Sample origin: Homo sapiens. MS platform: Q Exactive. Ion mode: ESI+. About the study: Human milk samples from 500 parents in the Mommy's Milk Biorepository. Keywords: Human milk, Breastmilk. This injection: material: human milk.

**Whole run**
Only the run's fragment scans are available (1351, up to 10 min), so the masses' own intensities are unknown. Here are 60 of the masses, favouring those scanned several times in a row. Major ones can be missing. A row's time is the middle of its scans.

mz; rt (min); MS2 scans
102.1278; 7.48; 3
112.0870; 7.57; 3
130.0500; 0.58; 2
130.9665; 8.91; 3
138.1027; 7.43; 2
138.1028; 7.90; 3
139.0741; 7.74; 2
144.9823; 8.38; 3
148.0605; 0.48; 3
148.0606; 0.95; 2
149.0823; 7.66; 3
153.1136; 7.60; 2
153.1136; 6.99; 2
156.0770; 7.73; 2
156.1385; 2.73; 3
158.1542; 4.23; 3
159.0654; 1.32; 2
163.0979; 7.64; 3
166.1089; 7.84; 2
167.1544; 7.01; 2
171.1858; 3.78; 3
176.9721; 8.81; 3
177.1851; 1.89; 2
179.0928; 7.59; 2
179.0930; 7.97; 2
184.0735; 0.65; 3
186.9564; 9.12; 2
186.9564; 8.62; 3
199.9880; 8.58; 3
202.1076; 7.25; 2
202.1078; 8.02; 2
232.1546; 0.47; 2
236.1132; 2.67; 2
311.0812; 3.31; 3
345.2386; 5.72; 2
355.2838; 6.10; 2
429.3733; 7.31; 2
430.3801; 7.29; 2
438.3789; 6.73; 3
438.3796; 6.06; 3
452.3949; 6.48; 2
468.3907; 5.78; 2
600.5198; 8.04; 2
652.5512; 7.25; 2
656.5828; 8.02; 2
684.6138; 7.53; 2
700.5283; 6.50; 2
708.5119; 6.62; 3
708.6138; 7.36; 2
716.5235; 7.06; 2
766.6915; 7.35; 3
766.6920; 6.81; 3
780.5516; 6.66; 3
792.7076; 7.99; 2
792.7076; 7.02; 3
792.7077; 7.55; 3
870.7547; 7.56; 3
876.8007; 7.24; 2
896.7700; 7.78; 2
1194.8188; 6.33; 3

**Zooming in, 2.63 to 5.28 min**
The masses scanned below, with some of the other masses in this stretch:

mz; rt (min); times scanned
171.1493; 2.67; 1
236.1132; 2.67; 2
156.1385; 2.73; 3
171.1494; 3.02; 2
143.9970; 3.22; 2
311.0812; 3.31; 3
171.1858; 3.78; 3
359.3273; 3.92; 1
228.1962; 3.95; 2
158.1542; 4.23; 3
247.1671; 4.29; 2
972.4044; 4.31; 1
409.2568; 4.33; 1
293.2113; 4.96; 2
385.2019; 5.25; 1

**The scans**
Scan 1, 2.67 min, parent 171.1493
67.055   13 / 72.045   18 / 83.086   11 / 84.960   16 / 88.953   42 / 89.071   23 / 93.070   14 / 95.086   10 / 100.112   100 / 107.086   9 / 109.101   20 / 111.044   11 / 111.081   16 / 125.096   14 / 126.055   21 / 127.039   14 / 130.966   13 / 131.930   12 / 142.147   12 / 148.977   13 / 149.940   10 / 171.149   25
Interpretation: C9H19N2O+; most likely C9H18N2O as [M+H]+. No structure assigned.
Peak formulas, by exact mass:
- 67.055: C5H7+
- 72.045: C3H6NO+ (loss of C6H13N)
- 83.086: C6H11+ (loss of C3H8N2O)
- 89.071: C3H9N2O+ (loss of C6H10)
- 93.070: C7H9+
- 95.086: C7H11+ (loss of C2H8N2O)
- 100.112: C6H14N+ (loss of C3H5NO)
- 107.086: C8H11+
- 109.101: C8H13+ (loss of CH6N2O)
- 111.081: C7H11O+ (loss of C2H8N2)
- 125.096: C8H13O+ (loss of CH6N2)
- 171.149: C9H19N2O+ (precursor)

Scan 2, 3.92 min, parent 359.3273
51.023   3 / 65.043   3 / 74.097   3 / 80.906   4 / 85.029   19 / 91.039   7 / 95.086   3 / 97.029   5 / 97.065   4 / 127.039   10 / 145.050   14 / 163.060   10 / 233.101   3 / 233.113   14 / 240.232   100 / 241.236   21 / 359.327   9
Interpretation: [M]+ of C20H43N2O3; a weak lead is CCCCCCCCCCCC(=O)NCCC[N+](C)(C)CC(O)CO or something close to it. Likely class: Fatty Acyls. This scan alone may not settle the call.
Peak formulas, by exact mass:
- 85.029: C4H5O2+
- 91.039: C3H7O3+
- 97.029: C5H5O2+
- 127.039: C6H7O3+
- 240.232: C15H30NO+
- 359.327: C20H43N2O3+ (precursor)

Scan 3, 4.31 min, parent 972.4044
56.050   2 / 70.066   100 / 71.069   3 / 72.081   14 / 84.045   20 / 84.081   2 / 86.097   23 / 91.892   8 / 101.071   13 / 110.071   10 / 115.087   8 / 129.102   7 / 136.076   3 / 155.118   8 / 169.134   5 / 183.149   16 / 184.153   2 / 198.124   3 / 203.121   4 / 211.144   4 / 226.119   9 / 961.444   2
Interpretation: Fragments with one fitting formula: 155.118 C8H15N2O+, 129.102 C6H13N2O+, 115.087 C5H11N2O+, 110.071 C5H8N3+, 101.071 C4H9N2O+, 86.097 C5H12N+, 84.045 C4H6NO+, 72.081 C4H10N+, 70.066 C4H8N+.

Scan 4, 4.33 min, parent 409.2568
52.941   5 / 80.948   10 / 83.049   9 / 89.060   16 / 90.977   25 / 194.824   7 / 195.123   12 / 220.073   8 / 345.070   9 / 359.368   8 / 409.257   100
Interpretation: Fragments with one fitting formula: 89.060 C4H9O2+, 83.049 C5H7O+.

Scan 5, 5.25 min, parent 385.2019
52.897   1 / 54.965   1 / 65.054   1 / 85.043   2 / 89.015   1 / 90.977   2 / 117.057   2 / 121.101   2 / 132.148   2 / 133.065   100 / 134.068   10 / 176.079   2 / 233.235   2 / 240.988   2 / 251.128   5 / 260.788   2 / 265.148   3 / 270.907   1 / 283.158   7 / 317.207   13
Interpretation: Tentative composition C18H34NaO5S+. Another ion of the same compound would help confirm this.
Peak formulas, by exact mass:
- 133.065: C9H9O+
- 283.158: C12H27O5S+

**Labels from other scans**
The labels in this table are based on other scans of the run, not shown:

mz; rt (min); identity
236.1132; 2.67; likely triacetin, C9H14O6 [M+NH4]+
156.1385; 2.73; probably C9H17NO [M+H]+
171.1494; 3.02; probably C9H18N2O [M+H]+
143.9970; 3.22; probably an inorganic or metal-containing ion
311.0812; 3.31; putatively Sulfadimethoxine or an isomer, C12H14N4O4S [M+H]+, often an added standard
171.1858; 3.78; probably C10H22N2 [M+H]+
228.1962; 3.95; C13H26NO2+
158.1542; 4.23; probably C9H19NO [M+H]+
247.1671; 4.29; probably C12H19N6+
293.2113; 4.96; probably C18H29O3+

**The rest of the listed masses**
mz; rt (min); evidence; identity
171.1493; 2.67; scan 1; probably C9H18N2O [M+H]+
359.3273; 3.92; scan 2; tentatively CCCCCCCCCCCC(=O)NCCC[N+](C)(C)CC(O)CO or an isomer, C20H43N2O3 [M]+, usually a lab contaminant
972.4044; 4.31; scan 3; unknown
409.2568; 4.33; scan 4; unknown
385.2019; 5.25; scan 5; tentatively C18H34NaO5S+